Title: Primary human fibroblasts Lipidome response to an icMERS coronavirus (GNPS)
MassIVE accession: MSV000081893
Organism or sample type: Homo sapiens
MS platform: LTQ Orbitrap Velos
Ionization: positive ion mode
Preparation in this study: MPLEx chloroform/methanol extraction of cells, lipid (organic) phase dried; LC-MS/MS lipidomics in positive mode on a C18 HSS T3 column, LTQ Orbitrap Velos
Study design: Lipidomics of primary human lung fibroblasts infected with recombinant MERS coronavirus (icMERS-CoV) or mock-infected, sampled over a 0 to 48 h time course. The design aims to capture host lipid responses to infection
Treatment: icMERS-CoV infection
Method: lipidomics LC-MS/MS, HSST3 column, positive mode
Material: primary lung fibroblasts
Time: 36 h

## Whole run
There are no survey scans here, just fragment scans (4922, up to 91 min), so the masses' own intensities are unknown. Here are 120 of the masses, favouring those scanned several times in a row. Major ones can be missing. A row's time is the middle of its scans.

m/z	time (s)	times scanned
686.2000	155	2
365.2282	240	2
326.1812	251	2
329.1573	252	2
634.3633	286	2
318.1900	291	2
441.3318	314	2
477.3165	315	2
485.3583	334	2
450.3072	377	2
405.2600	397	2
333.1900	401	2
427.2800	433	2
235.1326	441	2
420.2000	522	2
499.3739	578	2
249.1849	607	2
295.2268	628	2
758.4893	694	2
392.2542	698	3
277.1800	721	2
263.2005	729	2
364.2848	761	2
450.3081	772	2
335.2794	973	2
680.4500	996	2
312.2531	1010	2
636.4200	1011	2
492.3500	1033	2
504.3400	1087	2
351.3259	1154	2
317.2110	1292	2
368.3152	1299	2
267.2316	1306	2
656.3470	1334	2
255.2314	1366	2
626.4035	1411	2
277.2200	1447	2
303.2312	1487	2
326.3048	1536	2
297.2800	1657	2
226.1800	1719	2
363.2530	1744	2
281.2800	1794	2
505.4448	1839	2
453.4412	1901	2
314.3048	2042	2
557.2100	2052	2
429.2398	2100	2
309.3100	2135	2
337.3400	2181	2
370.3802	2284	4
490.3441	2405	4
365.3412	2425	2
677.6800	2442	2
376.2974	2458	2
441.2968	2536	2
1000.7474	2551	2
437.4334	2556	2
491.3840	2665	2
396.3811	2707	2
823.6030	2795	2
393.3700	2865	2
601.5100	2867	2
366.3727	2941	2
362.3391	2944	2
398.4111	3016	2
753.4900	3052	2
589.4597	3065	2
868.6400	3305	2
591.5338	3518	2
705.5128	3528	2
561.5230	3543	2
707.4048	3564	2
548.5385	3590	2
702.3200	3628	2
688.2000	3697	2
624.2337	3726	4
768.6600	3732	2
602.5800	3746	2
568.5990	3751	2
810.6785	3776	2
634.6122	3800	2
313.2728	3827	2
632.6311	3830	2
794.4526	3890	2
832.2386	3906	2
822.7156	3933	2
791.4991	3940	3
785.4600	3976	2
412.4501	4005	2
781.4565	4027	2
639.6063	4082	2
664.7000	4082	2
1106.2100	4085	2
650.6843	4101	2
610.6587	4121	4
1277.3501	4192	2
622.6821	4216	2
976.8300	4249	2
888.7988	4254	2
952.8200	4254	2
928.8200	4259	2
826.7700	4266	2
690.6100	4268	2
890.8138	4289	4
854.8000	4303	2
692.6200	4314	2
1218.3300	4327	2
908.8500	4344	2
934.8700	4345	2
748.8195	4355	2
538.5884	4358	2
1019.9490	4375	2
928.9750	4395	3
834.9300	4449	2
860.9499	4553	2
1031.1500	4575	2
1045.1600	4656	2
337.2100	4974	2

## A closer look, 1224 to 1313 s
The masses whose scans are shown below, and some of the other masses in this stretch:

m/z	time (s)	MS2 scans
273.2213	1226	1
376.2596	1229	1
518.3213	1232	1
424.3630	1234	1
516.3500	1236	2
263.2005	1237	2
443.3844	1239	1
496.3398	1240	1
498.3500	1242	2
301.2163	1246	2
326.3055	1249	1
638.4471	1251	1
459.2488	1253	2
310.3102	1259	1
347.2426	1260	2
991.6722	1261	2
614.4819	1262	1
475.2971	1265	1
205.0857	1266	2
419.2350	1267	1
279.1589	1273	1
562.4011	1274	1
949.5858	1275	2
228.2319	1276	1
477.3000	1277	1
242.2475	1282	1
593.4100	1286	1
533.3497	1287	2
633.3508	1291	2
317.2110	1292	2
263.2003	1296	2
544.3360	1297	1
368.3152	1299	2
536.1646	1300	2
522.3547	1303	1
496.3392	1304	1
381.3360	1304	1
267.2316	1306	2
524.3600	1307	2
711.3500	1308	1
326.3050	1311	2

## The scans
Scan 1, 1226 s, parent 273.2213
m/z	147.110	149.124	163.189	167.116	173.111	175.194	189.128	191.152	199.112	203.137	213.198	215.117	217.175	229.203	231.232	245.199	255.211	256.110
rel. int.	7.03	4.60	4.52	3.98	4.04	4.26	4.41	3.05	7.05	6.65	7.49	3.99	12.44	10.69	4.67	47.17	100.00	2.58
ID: C19H29O+; most likely C19H28O as [M+H]+. No structure assigned.
Fragment ions:
  189.128 C13H17O+ loss of C6H12
  255.211 C19H27+ loss of H2O

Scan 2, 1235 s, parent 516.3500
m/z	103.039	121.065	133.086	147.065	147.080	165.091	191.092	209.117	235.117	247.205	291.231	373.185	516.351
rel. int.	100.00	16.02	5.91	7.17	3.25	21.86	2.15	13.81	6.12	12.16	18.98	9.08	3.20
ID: C27H50NO8+; most likely C27H46O8 as [M+NH4]+. No structure assigned.
Fragment ions:
  103.039 C4H7O3+
  121.065 C8H9O+
  147.065 C6H11O4+
  165.091 C10H13O2+
  209.117 C12H17O3+
  235.117 C10H19O6+
  247.205 C17H27O+
  291.231 C19H31O2+
  373.185 C18H29O8+
  516.351 C27H50NO8+ (precursor)
Candidates for C27H46O8 [M+NH4]+, with the chance of each:
  17% CCCCCCCCCc1ccc(OCCOCCOCCOCCOCCOCC(=O)O)cc1
  6% CCCCCCC(C)(C)c1ccc(OCCOCCOCCOCCOCCOCC(=O)O)cc1 (in silico)
  4% CCC(C)CCC(CC)c1ccc(OCCOCCOCCOCCOCCOCC(=O)O)cc1
  73% other

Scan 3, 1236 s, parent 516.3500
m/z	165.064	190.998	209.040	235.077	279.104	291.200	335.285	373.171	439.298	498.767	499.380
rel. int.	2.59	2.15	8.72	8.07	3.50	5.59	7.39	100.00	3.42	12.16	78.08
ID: Ion formula C27H50NO8+; adduct and structure open. This scan alone may not settle the call.

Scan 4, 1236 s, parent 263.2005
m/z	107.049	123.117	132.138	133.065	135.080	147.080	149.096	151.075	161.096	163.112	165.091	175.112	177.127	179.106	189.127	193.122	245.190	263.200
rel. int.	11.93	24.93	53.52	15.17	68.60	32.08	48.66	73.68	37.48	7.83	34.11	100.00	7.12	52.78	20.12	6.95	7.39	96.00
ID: Ion formula C17H27O2+; adduct and structure open.
Fragment ions:
  107.049 C7H7O+
  123.117 C9H15+
  133.065 C9H9O+
  135.080 C9H11O+
  147.080 C10H11O+
  149.096 C10H13O+
  151.075 C9H11O2+
  161.096 C11H13O+
  163.112 C11H15O+
  165.091 C10H13O2+ loss of C7H14
  175.112 C12H15O+ loss of C5H12O
  177.127 C12H17O+ loss of C5H10O
  179.106 C11H15O2+ loss of C6H12
  189.127 C13H17O+ loss of C4H10O
  193.122 C12H17O2+ loss of C5H10
  245.190 C17H25O+ loss of H2O
  263.200 C17H27O2+ (precursor)

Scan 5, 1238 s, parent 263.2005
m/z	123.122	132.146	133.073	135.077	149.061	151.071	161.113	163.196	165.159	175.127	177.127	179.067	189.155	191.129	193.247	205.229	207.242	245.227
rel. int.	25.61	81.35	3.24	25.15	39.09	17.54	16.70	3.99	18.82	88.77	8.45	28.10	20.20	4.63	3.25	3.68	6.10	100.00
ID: Ion formula C17H27O2+; adduct and structure open. This scan alone may not settle the call. Much of the strong signal is not assigned to this ion.

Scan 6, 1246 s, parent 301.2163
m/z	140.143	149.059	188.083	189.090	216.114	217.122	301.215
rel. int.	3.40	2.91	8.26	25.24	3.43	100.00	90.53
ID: Ion formula C20H29O2+; adduct and structure open.
Fragment ions:
  189.090 C12H13O2+
  217.122 C14H17O2+ loss of C6H12
  301.215 C20H29O2+ (precursor)

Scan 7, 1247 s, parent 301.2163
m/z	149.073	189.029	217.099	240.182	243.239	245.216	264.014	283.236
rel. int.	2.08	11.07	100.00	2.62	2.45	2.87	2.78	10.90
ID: Ion formula C20H29O2+; adduct and structure open. This scan alone may not settle the call. Much of the strong signal is not assigned to this ion.

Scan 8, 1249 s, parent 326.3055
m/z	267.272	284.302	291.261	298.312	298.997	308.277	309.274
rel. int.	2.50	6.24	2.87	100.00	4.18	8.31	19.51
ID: Ranked ion formulas (unconfirmed): C20H40NO2+ 0.51. The first would be C20H39NO2 as [M+H]+. Neutral losses: CO to 298.312.

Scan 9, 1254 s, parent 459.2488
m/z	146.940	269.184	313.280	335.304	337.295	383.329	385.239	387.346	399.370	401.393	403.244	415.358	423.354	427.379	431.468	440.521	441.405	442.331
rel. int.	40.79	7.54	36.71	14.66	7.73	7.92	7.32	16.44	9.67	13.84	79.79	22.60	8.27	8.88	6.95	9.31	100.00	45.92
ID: Best ion formula, uncertain: C21H41NaO7P+. This scan alone may not settle the call.

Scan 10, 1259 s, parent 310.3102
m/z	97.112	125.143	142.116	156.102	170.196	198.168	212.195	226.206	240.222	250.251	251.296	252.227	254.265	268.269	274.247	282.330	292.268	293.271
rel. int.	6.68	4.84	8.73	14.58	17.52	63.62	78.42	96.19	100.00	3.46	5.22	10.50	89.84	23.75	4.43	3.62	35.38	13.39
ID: Best ion formula, uncertain: C20H40NO+. This scan alone may not settle the call. Much of the strong signal is not assigned to this ion.

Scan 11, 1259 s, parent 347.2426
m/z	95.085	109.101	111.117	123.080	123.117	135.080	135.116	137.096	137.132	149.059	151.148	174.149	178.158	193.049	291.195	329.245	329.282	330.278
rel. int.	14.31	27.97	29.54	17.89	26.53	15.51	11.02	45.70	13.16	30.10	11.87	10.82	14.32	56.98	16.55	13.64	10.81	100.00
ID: By mass alone: 151.148 C11H19+, 137.132 C10H17+, 135.116 C10H15+, 123.117 C9H15+, 111.117 C8H15+, 109.101 C8H13+, 95.085 C7H11+.

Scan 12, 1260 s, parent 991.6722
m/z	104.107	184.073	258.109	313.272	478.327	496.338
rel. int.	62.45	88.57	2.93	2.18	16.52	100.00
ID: Ion formula C48H101N2O14P2+; adduct and structure open.
Fragment ions:
  104.107 C5H14NO+
  184.073 C5H15NO4P+

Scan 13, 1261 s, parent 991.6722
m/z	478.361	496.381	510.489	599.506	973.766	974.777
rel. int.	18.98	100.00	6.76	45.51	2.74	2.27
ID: Ion formula C48H101N2O14P2+; adduct and structure open. This scan alone may not settle the call.
Fragment ions:
  510.489 C32H64NO3+

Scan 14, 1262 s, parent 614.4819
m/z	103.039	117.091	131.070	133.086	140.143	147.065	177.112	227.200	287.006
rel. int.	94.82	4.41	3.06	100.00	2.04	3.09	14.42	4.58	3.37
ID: Best ion formula, uncertain: C31H68NO10+.
Fragment ions:
  103.039 C4H7O3+
  117.091 C6H13O2+
  133.086 C6H13O3+
  177.112 C8H17O4+
  227.200 C14H27O2+
Candidates for C31H64O10 [M+NH4]+, with the chance of each:
  24% CCCCCCCCCCCCCOCCOCCOCCOCCOCCOCCOCCOCCOCCO
  76% other

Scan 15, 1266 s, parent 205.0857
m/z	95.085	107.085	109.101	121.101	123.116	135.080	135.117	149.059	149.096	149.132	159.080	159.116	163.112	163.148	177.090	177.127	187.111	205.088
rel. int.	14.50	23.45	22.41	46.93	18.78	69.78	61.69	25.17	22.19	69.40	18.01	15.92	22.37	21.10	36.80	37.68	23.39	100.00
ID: Ion formula C12H13O3+; adduct and structure open.

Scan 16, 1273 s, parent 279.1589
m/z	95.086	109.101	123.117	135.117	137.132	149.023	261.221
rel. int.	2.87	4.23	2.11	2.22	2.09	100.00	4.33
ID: Formula C16H22O4, ion [M+H]+. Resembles Dibutyl phthalate (CCCCOC(=O)c1ccccc1C(=O)OCCCC) but not peak for peak; possibly an isomer.
Fragment ions:
  95.086 C7H11+
  109.101 C8H13+
  123.117 C9H15+
  135.117 C10H15+
  137.132 C10H17+
  149.023 C8H5O3+

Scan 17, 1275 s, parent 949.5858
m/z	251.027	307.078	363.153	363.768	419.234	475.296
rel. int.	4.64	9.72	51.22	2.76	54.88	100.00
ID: Best ion formula, uncertain: C56H87O8P2+. This scan alone may not settle the call.

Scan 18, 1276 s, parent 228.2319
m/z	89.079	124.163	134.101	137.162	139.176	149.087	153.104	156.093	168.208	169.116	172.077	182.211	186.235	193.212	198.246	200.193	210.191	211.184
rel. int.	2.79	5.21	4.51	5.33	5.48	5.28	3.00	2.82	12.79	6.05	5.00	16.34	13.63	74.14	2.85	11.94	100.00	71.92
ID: Best ion formula, uncertain: C14H30NO+. Much of the strong signal is not assigned to this ion.

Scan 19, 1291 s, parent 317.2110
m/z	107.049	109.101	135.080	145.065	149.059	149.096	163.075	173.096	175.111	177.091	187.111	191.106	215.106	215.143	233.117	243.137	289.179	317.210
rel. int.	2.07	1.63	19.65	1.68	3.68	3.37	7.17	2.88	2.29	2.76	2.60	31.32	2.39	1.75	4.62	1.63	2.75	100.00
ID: Ion formula C20H29O3+; adduct and structure open.
Fragment ions:
  107.049 C7H7O+
  109.101 C8H13+
  135.080 C9H11O+
  145.065 C10H9O+
  149.059 C9H9O2+
  149.096 C10H13O+
  163.075 C10H11O2+
  173.096 C12H13O+
  175.111 C12H15O+
  177.091 C11H13O2+
  187.111 C13H15O+
  191.106 C12H15O2+
  215.106 C14H15O2+
  215.143 C15H19O+
  233.117 C14H17O3+ loss of C6H12
  243.137 C16H19O2+ loss of C4H10O
  289.179 C18H25O3+ loss of C2H4
  317.210 C20H29O3+ (precursor)

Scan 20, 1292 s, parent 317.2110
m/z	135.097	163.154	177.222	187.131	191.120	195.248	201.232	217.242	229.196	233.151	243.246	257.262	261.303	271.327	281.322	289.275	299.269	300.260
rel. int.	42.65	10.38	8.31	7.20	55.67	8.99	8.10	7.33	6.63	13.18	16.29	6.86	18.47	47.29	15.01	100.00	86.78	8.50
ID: Ion formula C20H29O3+; adduct and structure open. This scan alone may not settle the call.

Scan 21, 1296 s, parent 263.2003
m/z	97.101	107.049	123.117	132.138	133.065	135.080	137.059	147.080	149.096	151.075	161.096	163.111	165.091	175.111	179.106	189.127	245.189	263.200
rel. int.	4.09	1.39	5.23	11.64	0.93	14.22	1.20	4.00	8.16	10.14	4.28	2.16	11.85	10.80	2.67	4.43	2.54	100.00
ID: C17H27O2+; most likely C17H26O2 as [M+H]+. No structure assigned.
Fragment ions:
  97.101 C7H13+
  107.049 C7H7O+
  123.117 C9H15+
  133.065 C9H9O+
  135.080 C9H11O+
  137.059 C8H9O2+
  147.080 C10H11O+
  149.096 C10H13O+
  151.075 C9H11O2+
  161.096 C11H13O+
  163.111 C11H15O+
  165.091 C10H13O2+ loss of C7H14
  175.111 C12H15O+ loss of C5H12O
  179.106 C11H15O2+ loss of C6H12
  189.127 C13H17O+ loss of C4H10O
  245.189 C17H25O+ loss of H2O
  263.200 C17H27O2+ (precursor)

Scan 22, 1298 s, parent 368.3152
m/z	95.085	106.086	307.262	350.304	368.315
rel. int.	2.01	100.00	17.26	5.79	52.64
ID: A weak lead: FA 18:2 amide of diethanolamine, C22H41NO3, [M+H]+.
Fragment ions:
  106.086 C4H12NO2+
  307.262 C20H35O2+ loss of C2H7NO
  350.304 C22H40NO2+ loss of H2O
  368.315 C22H42NO3+ (precursor)

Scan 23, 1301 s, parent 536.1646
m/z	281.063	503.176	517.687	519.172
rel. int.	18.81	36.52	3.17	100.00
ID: Reads as siloxane background ion. This scan alone may not settle the call.

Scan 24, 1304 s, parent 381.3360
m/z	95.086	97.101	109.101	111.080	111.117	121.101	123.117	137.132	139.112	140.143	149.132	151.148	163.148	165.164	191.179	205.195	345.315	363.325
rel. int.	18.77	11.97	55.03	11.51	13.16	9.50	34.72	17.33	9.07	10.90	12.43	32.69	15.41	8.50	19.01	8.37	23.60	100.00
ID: C24H45O3+; most likely C24H44O3 as [M+H]+. No structure assigned.
Fragment ions:
  95.086 C7H11+
  97.101 C7H13+
  109.101 C8H13+
  111.080 C7H11O+
  111.117 C8H15+
  121.101 C9H13+
  123.117 C9H15+
  137.132 C10H17+
  139.112 C9H15O+
  149.132 C11H17+
  151.148 C11H19+
  163.148 C12H19+
  165.164 C12H21+
  191.179 C14H23+
  205.195 C15H25+
  345.315 C24H41O+ loss of 2 H2O
  363.325 C24H43O2+ loss of H2O

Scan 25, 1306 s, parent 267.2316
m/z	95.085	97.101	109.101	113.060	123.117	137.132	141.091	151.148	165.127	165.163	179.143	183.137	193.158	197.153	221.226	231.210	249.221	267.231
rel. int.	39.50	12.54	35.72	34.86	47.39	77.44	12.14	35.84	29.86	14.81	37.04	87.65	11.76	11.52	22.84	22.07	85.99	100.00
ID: C17H31O2+; most likely C17H30O2 as [M+H]+. No structure assigned.
Fragment ions:
  95.085 C7H11+
  97.101 C7H13+
  109.101 C8H13+
  113.060 C6H9O2+
  123.117 C9H15+
  137.132 C10H17+
  141.091 C8H13O2+
  151.148 C11H19+
  165.127 C11H17O+
  165.163 C12H21+
  179.143 C12H19O+ loss of C5H12O
  183.137 C11H19O2+ loss of C6H12
  193.158 C13H21O+ loss of C4H10O
  197.153 C12H21O2+ loss of C5H10
  221.226 C16H29+ loss of CH2O2
  231.210 C17H27+ loss of 2 H2O
  249.221 C17H29O+ loss of H2O
  267.231 C17H31O2+ (precursor)
Candidates for C17H30O2 [M+H]+, with the chance of each:
  11% 4-dodecyl-2-methyl-2H-furan-5-one, CCCCCCCCCCCCC1=CC(C)OC1=O
  7% Capensifuranone, CCCC(C)CC(C)CC(C)C1OC(=O)C(C)=C1C
  6% 2-heptyl-4-hexyl-2H-furan-5-one, CCCCCCCC1C=C(CCCCCC)C(=O)O1
  76% other

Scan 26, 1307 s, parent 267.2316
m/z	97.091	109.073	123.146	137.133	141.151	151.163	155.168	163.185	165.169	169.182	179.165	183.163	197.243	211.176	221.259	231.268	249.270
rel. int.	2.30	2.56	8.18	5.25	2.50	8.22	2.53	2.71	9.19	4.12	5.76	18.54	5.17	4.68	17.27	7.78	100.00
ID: Ion formula C17H31O2+; adduct and structure open. This scan alone may not settle the call. Much of the strong signal is not assigned to this ion.

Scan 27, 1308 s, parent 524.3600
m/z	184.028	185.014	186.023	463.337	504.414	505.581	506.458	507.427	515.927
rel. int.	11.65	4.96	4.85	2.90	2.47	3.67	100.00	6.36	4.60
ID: Best ion formula, uncertain: C26H53NO7P+. What was isolated is the M+2 isotope of that ion.

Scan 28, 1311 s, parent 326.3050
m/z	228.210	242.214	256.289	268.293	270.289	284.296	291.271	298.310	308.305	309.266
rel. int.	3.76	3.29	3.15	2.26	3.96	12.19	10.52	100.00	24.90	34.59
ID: Ion formula C20H40NO2+; adduct and structure open.
Fragment ions:
  284.296 C18H38NO+ loss of C2H2O
  298.310 C19H40NO+ loss of CO

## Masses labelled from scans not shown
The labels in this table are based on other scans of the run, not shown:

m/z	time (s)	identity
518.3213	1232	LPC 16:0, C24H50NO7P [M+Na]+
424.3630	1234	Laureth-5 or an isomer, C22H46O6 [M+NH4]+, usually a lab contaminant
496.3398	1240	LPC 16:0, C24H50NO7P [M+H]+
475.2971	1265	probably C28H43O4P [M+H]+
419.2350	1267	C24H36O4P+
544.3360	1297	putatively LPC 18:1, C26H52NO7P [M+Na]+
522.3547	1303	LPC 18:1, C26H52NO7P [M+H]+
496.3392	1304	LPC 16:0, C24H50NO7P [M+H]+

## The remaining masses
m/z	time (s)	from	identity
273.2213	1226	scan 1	probably C19H28O [M+H]+
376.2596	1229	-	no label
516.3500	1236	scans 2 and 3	probably C27H46O8 [M+NH4]+
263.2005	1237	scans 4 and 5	C17H27O2+
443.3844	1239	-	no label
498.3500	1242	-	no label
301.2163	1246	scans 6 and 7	C20H29O2+
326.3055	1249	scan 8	no label
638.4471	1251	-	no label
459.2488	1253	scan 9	tentatively C21H41NaO7P+
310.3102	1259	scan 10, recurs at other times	tentatively C20H40NO+ (the spectrum may be mixed) (perhaps background, or a peak's tail)
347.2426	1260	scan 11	no label
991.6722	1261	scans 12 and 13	C48H101N2O14P2+
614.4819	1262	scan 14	tentatively C31H68NO10+
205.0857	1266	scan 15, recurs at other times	probably C12H13O3+ (perhaps background, or a peak's tail)
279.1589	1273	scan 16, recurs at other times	tentatively Dibutyl phthalate or an isomer, C16H22O4 [M+H]+, usually a lab contaminant (perhaps background, or a peak's tail)
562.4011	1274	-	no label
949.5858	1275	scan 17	tentatively C56H87O8P2+
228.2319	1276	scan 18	tentatively C14H30NO+ (the spectrum may be mixed)
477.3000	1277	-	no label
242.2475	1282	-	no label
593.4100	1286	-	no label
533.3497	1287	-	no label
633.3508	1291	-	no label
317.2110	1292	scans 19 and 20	C20H29O3+
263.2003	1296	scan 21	probably C17H26O2 [M+H]+
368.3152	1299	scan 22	tentatively FA 18:2 amide of diethanolamine, C22H41NO3 [M+H]+, usually a lab contaminant
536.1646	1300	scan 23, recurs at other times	probably a siloxane background ion (perhaps background, or a peak's tail)
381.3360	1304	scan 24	probably C24H44O3 [M+H]+
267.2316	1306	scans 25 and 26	probably C17H30O2 [M+H]+
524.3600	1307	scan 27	perhaps an isotope peak of C26H53NO7P+
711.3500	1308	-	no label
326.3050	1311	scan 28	C20H40NO2+